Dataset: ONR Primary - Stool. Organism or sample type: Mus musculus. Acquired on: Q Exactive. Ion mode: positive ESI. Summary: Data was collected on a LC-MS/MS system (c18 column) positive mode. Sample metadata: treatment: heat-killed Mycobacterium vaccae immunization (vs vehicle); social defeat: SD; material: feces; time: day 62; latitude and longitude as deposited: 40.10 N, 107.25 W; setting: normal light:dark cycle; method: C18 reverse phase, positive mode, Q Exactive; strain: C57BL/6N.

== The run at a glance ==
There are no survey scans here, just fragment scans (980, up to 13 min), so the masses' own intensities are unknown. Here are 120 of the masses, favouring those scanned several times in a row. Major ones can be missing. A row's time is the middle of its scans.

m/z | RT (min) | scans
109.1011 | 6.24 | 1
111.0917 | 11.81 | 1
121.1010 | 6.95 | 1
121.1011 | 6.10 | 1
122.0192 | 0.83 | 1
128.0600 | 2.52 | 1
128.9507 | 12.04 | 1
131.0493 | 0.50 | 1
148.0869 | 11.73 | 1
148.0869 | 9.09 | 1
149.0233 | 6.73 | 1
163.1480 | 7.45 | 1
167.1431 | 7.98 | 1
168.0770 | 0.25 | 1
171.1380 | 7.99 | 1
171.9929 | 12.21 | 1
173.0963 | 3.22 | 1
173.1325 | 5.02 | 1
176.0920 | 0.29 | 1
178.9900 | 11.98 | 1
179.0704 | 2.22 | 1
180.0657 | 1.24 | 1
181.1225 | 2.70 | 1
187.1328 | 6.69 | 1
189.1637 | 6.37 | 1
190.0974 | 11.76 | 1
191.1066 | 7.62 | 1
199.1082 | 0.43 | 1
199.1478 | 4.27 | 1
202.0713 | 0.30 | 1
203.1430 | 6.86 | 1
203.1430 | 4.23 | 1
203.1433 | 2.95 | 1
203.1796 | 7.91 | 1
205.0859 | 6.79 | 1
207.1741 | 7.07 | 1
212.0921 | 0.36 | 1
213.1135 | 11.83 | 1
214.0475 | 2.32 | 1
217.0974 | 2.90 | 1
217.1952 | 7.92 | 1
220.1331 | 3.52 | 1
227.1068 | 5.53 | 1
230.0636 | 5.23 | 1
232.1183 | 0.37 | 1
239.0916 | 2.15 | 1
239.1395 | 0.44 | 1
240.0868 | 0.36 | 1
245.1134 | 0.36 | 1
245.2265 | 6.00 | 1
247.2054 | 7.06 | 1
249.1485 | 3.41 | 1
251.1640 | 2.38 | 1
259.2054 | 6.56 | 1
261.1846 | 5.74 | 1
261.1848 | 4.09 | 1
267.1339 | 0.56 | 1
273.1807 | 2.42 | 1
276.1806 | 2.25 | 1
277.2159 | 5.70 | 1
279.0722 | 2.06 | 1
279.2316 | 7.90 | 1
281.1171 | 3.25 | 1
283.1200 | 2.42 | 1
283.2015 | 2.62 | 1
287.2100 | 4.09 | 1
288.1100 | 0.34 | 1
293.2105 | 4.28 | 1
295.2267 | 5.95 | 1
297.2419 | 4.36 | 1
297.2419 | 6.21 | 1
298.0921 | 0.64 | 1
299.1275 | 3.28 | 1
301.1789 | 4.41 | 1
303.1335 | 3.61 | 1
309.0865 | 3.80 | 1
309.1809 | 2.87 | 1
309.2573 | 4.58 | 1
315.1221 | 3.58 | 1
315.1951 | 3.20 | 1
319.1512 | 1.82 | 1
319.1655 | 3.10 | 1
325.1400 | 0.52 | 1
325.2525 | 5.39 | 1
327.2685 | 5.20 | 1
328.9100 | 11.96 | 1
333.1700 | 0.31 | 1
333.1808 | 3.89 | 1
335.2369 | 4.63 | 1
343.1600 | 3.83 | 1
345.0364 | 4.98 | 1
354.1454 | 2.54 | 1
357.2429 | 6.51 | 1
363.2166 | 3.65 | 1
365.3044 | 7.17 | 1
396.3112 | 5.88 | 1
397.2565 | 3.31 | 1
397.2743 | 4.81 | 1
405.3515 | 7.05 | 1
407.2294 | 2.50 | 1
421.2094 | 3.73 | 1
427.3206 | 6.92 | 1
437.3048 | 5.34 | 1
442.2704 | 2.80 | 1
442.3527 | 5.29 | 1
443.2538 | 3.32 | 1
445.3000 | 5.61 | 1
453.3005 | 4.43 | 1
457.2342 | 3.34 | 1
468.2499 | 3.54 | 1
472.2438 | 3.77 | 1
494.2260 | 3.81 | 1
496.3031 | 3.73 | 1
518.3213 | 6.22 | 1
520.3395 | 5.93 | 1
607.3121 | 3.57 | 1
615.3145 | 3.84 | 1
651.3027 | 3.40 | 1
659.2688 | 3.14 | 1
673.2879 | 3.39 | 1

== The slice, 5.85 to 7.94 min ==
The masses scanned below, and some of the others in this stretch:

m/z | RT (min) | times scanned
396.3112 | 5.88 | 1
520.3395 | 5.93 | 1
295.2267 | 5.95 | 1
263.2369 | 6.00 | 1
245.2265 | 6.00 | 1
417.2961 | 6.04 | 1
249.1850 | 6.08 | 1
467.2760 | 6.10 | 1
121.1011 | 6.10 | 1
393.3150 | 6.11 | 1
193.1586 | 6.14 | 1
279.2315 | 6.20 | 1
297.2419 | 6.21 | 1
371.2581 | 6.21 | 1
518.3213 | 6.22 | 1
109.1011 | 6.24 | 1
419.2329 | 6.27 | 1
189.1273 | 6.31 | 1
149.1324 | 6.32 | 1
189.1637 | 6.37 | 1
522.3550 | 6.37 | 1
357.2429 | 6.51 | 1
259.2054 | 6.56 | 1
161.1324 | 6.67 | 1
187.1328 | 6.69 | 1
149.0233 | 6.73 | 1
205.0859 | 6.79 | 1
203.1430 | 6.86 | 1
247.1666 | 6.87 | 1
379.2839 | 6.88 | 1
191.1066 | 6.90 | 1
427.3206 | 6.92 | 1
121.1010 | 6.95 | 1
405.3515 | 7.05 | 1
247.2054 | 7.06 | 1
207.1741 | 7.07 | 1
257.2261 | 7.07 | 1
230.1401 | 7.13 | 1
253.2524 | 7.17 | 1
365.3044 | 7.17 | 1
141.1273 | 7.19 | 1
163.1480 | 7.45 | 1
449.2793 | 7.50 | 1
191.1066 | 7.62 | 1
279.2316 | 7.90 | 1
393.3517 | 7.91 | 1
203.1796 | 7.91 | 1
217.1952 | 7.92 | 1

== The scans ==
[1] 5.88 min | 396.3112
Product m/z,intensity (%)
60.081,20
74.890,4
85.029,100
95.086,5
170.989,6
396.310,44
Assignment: Composition C23H42NO4+; not identified further. Estimated probability 0.98. Likely class: Fatty Acyls.
Peak formulas, by exact mass: 60.081: C3H10N+ | 85.029: C4H5O2+ | 95.086: C7H11+ | 396.310: precursor

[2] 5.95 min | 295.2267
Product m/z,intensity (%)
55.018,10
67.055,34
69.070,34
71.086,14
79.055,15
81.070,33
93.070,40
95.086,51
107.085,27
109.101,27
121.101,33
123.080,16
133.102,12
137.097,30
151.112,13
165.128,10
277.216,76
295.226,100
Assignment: Composition C18H31O3+; not identified further. Estimated probability 1.00.
Peak formulas, by exact mass: 55.018: C3H3O+ | 67.055: C5H7+ | 69.070: C5H9+ | 71.086: C5H11+ | 79.055: C6H7+ | 81.070: C6H9+ | 93.070: C7H9+ | 95.086: C7H11+ | 107.085: C8H11+ | 109.101: C8H13+ | 121.101: C9H13+ | 123.080: C8H11O+ | 133.102: C10H13+ | 137.097: C9H13O+ | 151.112: C10H15O+ | 165.128: C11H17O+ | 277.216: C18H29O2+ loss of H2O | 295.226: precursor

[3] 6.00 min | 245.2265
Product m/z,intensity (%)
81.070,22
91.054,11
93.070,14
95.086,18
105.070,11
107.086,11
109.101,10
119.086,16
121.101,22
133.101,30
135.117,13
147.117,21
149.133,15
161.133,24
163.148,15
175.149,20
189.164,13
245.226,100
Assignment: Composition C18H29+; not identified further. Estimated probability 1.00.
Peak formulas, by exact mass: 81.070: C6H9+ | 91.054: C7H7+ | 93.070: C7H9+ | 95.086: C7H11+ | 105.070: C8H9+ | 107.086: C8H11+ | 109.101: C8H13+ | 119.086: C9H11+ | 121.101: C9H13+ | 133.101: C10H13+ | 135.117: C10H15+ | 147.117: C11H15+ loss of C7H14 | 149.133: C11H17+ loss of C7H12 | 161.133: C12H17+ loss of C6H12 | 163.148: C12H19+ loss of C6H10 | 175.149: C13H19+ loss of C5H10 | 189.164: C14H21+ loss of C4H8 | 245.226: precursor

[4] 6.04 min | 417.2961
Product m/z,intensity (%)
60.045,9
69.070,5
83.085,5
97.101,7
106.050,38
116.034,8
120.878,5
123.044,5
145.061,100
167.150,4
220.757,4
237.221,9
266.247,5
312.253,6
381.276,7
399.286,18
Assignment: Ion C21H41N2O6+, likely [M+H]+ of C21H40N2O6; structure open. Estimated probability 0.96. Likely class: Carboxylic acids and derivatives.
Peak formulas, by exact mass: 60.045: C2H6NO+ | 69.070: C5H9+ | 83.085: C6H11+ | 97.101: C7H13+ | 106.050: C3H8NO3+ | 116.034: C4H6NO3+ | 123.044: C7H7O2+ | 145.061: C5H9N2O3+ | 237.221: C16H29O+ | 266.247: C17H32NO+ | 312.253: C18H34NO3+ | 381.276: C21H37N2O4+ loss of 2 H2O | 399.286: C21H39N2O5+ loss of H2O
Chance of each structure for C21H40N2O6 [M+H]+: 15% CCCCCCCCCCCCCC(O)CC(=O)NCC(=O)NC(CO)C(=O)O (in silico) | 6% CC(C)CCCCCCCCCCC(O)CC(=O)NCC(=O)NC(CO)C(=O)O (in silico) | 79% other

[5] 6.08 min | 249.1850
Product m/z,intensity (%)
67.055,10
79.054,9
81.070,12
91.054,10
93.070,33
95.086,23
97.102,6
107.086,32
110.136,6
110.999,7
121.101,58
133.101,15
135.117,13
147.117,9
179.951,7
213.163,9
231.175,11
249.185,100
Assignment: Composition C16H25O2+; not identified further. Estimated probability 1.00.
Peak formulas, by exact mass: 67.055: C5H7+ | 79.054: C6H7+ | 81.070: C6H9+ | 91.054: C7H7+ | 93.070: C7H9+ | 95.086: C7H11+ | 97.102: C7H13+ | 107.086: C8H11+ | 121.101: C9H13+ | 133.101: C10H13+ | 135.117: C10H15+ | 147.117: C11H15+ | 231.175: C16H23O+ loss of H2O | 249.185: precursor

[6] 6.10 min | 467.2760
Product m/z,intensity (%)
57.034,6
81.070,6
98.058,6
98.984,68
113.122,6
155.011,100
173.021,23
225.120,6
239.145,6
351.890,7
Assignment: Ion C22H44O8P+, likely [M+H]+ of C22H43O8P; structure open. Estimated probability 0.90.
Peak formulas, by exact mass: 57.034: C3H5O+ | 81.070: C6H9+ | 98.984: H4O4P+ | 155.011: C3H8O5P+ | 173.021: C3H10O6P+

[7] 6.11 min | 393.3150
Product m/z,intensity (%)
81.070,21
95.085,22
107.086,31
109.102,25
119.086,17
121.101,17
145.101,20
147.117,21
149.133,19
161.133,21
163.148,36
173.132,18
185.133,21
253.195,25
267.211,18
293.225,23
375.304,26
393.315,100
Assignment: Composition C28H41O+; not identified further. Estimated probability 0.90.
Peak formulas, by exact mass: 81.070: C6H9+ | 95.085: C7H11+ | 107.086: C8H11+ | 109.102: C8H13+ | 119.086: C9H11+ | 121.101: C9H13+ | 145.101: C11H13+ | 147.117: C11H15+ | 149.133: C11H17+ | 161.133: C12H17+ | 163.148: C12H19+ | 173.132: C13H17+ | 185.133: C14H17+ | 253.195: C19H25+ | 267.211: C20H27+ | 293.225: C22H29+ | 375.304: C28H39+ loss of H2O | 393.315: precursor

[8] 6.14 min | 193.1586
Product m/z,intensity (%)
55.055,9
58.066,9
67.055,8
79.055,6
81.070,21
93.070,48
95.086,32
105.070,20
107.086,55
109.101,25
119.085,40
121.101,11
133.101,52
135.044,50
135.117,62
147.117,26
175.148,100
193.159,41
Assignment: Ion C13H21O+, likely [M+H]+ of C13H20O; structure open. Estimated probability 0.76.
Peak formulas, by exact mass: 55.055: C4H7+ | 67.055: C5H7+ | 79.055: C6H7+ | 81.070: C6H9+ | 93.070: C7H9+ | 95.086: C7H11+ loss of C6H10O | 105.070: C8H9+ loss of C5H12O | 107.086: C8H11+ loss of C5H10O | 109.101: C8H13+ loss of C5H8O | 119.085: C9H11+ loss of C4H10O | 121.101: C9H13+ loss of C4H8O | 133.101: C10H13+ loss of C3H8O | 135.117: C10H15+ loss of C3H6O | 147.117: C11H15+ loss of C2H6O | 175.148: C13H19+ loss of H2O | 193.159: precursor
Chance of each structure for C13H20O [M+H]+: 5% Ionone, CC(=O)C=CC1C(C)=CCCC1(C)C | 5% 1-(3-methyl-6-prop-1-en-2-ylcyclohex-2-en-1-yl)propan-2-one, C=C(C)C1CCC(C)=CC1CC(C)=O | 4% pseudoionone, CC(=O)C=CC=C(C)CCC=C(C)C | 86% other

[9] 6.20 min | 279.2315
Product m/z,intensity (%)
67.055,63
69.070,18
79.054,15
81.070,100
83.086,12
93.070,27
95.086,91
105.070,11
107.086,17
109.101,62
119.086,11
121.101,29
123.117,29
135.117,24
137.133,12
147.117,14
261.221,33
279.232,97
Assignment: Composition C18H31O2+; not identified further. Estimated probability 1.00.
Peak formulas, by exact mass: 67.055: C5H7+ | 69.070: C5H9+ | 79.054: C6H7+ | 81.070: C6H9+ | 83.086: C6H11+ | 93.070: C7H9+ | 95.086: C7H11+ | 105.070: C8H9+ | 107.086: C8H11+ | 109.101: C8H13+ | 119.086: C9H11+ | 121.101: C9H13+ | 123.117: C9H15+ | 135.117: C10H15+ | 137.133: C10H17+ | 147.117: C11H15+ | 261.221: C18H29O+ loss of H2O | 279.232: precursor

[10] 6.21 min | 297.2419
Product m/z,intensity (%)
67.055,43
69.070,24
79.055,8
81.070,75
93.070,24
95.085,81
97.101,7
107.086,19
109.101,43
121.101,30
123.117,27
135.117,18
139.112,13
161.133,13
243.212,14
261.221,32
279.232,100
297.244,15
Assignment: Composition C18H33O3+; not identified further. Estimated probability 1.00.
Peak formulas, by exact mass: 67.055: C5H7+ | 69.070: C5H9+ | 79.055: C6H7+ | 81.070: C6H9+ | 93.070: C7H9+ | 95.085: C7H11+ | 97.101: C7H13+ | 107.086: C8H11+ | 109.101: C8H13+ | 121.101: C9H13+ | 123.117: C9H15+ | 135.117: C10H15+ | 139.112: C9H15O+ | 161.133: C12H17+ | 243.212: C18H27+ loss of 3 H2O | 261.221: C18H29O+ loss of 2 H2O | 279.232: C18H31O2+ loss of H2O | 297.244: precursor

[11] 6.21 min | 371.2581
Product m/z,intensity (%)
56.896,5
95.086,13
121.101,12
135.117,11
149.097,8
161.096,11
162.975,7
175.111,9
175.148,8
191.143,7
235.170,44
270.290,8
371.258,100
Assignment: Composition C24H35O3+; not identified further. Estimated probability 1.00.
Peak formulas, by exact mass: 95.086: C7H11+ | 121.101: C9H13+ | 135.117: C10H15+ | 149.097: C10H13O+ | 161.096: C11H13O+ | 175.111: C12H15O+ | 175.148: C13H19+ | 191.143: C13H19O+ | 235.170: C15H23O2+ | 371.258: precursor

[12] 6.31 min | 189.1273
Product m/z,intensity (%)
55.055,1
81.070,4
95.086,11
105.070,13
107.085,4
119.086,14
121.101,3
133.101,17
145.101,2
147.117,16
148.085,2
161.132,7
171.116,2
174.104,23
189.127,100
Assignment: Composition C13H17O+; not identified further. This scan alone may not settle the call. Estimated probability 0.97.
Peak formulas, by exact mass: 55.055: C4H7+ | 81.070: C6H9+ | 95.086: C7H11+ loss of C6H6O | 105.070: C8H9+ loss of C5H8O | 107.085: C8H11+ loss of C5H6O | 119.086: C9H11+ loss of C4H6O | 121.101: C9H13+ loss of C4H4O | 133.101: C10H13+ loss of C3H4O | 145.101: C11H13+ loss of C2H4O | 147.117: C11H15+ loss of C2H2O | 161.132: C12H17+ loss of CO | 174.104: C12H14O+• | 189.127: precursor

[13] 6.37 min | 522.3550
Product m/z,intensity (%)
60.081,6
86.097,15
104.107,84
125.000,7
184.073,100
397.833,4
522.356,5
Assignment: [M+H]+ of LPC 18:1, C26H52NO7P (rule-based lipid annotation).
Peak formulas, by exact mass: 60.081: C3H10N+ | 86.097: C5H12N+ | 104.107: C5H14NO+ | 125.000: C2H6O4P+ | 184.073: C5H15NO4P+ | 522.356: precursor

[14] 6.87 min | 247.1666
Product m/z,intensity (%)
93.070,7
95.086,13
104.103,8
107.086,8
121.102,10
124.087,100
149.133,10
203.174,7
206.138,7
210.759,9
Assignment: Composition C12H19N6+; not identified further. Estimated probability 0.98.
Peak formulas, by exact mass: 93.070: C7H9+ | 95.086: C7H11+ | 107.086: C8H11+ | 124.087: C6H10N3+

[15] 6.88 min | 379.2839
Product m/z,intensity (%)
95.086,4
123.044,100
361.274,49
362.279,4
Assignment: Composition C23H39O4+; not identified further. Estimated probability 1.00.
Peak formulas, by exact mass: 95.086: C7H11+ | 123.044: C7H7O2+ | 361.274: C23H37O3+ loss of H2O

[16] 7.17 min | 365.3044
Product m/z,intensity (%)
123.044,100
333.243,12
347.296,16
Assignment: Ion C23H41O3+, likely [M+H]+ of C23H40O3; structure open. Estimated probability 0.97.
Peak formulas, by exact mass: 123.044: C7H7O2+ | 347.296: C23H39O2+ loss of H2O

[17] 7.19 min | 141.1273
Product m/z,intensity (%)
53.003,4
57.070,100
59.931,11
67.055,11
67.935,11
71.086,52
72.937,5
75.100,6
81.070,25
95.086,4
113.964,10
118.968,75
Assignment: Composition C9H17O+; not identified further. Possibly formed in the source. Estimated probability 0.96.
Peak formulas, by exact mass: 57.070: C4H9+ loss of C5H8O | 67.055: C5H7+ loss of C4H10O | 71.086: C5H11+ loss of C4H6O | 81.070: C6H9+ loss of C3H8O | 95.086: C7H11+ loss of C2H6O

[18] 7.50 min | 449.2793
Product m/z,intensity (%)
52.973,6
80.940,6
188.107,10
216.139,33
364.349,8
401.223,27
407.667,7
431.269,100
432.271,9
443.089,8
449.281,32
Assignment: Composition C28H37N2O3+; not identified further. Estimated probability 1.00.
Peak formulas, by exact mass: 188.107: C12H14NO+ | 216.139: C14H18NO+ | 401.223: C26H29N2O2+ | 431.269: C28H35N2O2+ loss of H2O | 449.281: precursor

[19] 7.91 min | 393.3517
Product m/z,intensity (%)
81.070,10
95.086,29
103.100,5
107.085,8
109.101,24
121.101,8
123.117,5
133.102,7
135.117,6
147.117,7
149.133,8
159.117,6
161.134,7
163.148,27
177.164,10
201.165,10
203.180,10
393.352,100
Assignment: Tentative composition C29H45+. Estimated probability 0.88.
Peak formulas, by exact mass: 81.070: C6H9+ | 95.086: C7H11+ | 107.085: C8H11+ | 109.101: C8H13+ | 121.101: C9H13+ | 123.117: C9H15+ | 133.102: C10H13+ | 135.117: C10H15+ | 147.117: C11H15+ | 149.133: C11H17+ | 159.117: C12H15+ | 163.148: C12H19+ | 177.164: C13H21+ | 201.165: C15H21+ | 203.180: C15H23+ | 393.352: precursor

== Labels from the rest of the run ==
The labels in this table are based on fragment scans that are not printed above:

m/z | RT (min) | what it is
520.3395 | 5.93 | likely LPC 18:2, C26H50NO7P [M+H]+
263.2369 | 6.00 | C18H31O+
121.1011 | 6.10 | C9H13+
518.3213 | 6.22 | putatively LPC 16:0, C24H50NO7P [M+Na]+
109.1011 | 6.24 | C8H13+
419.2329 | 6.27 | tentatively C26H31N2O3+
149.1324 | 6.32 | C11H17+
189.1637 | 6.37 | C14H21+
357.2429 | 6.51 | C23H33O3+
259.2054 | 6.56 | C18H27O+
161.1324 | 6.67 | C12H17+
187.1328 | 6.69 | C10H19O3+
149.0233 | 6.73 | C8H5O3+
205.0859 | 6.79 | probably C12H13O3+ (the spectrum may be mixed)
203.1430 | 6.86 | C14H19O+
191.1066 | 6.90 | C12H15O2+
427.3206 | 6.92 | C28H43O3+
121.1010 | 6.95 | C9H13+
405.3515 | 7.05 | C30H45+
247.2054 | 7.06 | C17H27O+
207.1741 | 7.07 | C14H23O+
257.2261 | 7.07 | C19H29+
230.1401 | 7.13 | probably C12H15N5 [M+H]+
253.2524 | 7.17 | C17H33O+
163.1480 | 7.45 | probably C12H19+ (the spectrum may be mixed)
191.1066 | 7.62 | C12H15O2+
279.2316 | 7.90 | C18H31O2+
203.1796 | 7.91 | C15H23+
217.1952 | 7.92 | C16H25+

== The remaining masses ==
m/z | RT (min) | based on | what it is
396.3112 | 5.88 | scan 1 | C23H42NO4+
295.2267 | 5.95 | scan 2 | C18H31O3+
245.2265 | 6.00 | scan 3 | C18H29+
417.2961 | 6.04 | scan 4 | probably C21H40N2O6 [M+H]+
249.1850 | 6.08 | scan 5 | C16H25O2+
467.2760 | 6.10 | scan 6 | probably C22H43O8P [M+H]+
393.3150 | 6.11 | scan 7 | C28H41O+
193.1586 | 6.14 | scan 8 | probably C13H20O [M+H]+
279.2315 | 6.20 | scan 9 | C18H31O2+
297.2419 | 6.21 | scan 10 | C18H33O3+
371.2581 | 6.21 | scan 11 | C24H35O3+
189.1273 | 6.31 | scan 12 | probably C13H17O+
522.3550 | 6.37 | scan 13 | LPC 18:1, C26H52NO7P [M+H]+
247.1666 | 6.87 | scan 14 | C12H19N6+
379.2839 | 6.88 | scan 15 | C23H39O4+
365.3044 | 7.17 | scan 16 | probably C23H40O3 [M+H]+
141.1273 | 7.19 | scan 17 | probably C9H17O+
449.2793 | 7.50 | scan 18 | C28H37N2O3+
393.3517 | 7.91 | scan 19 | tentatively C29H45+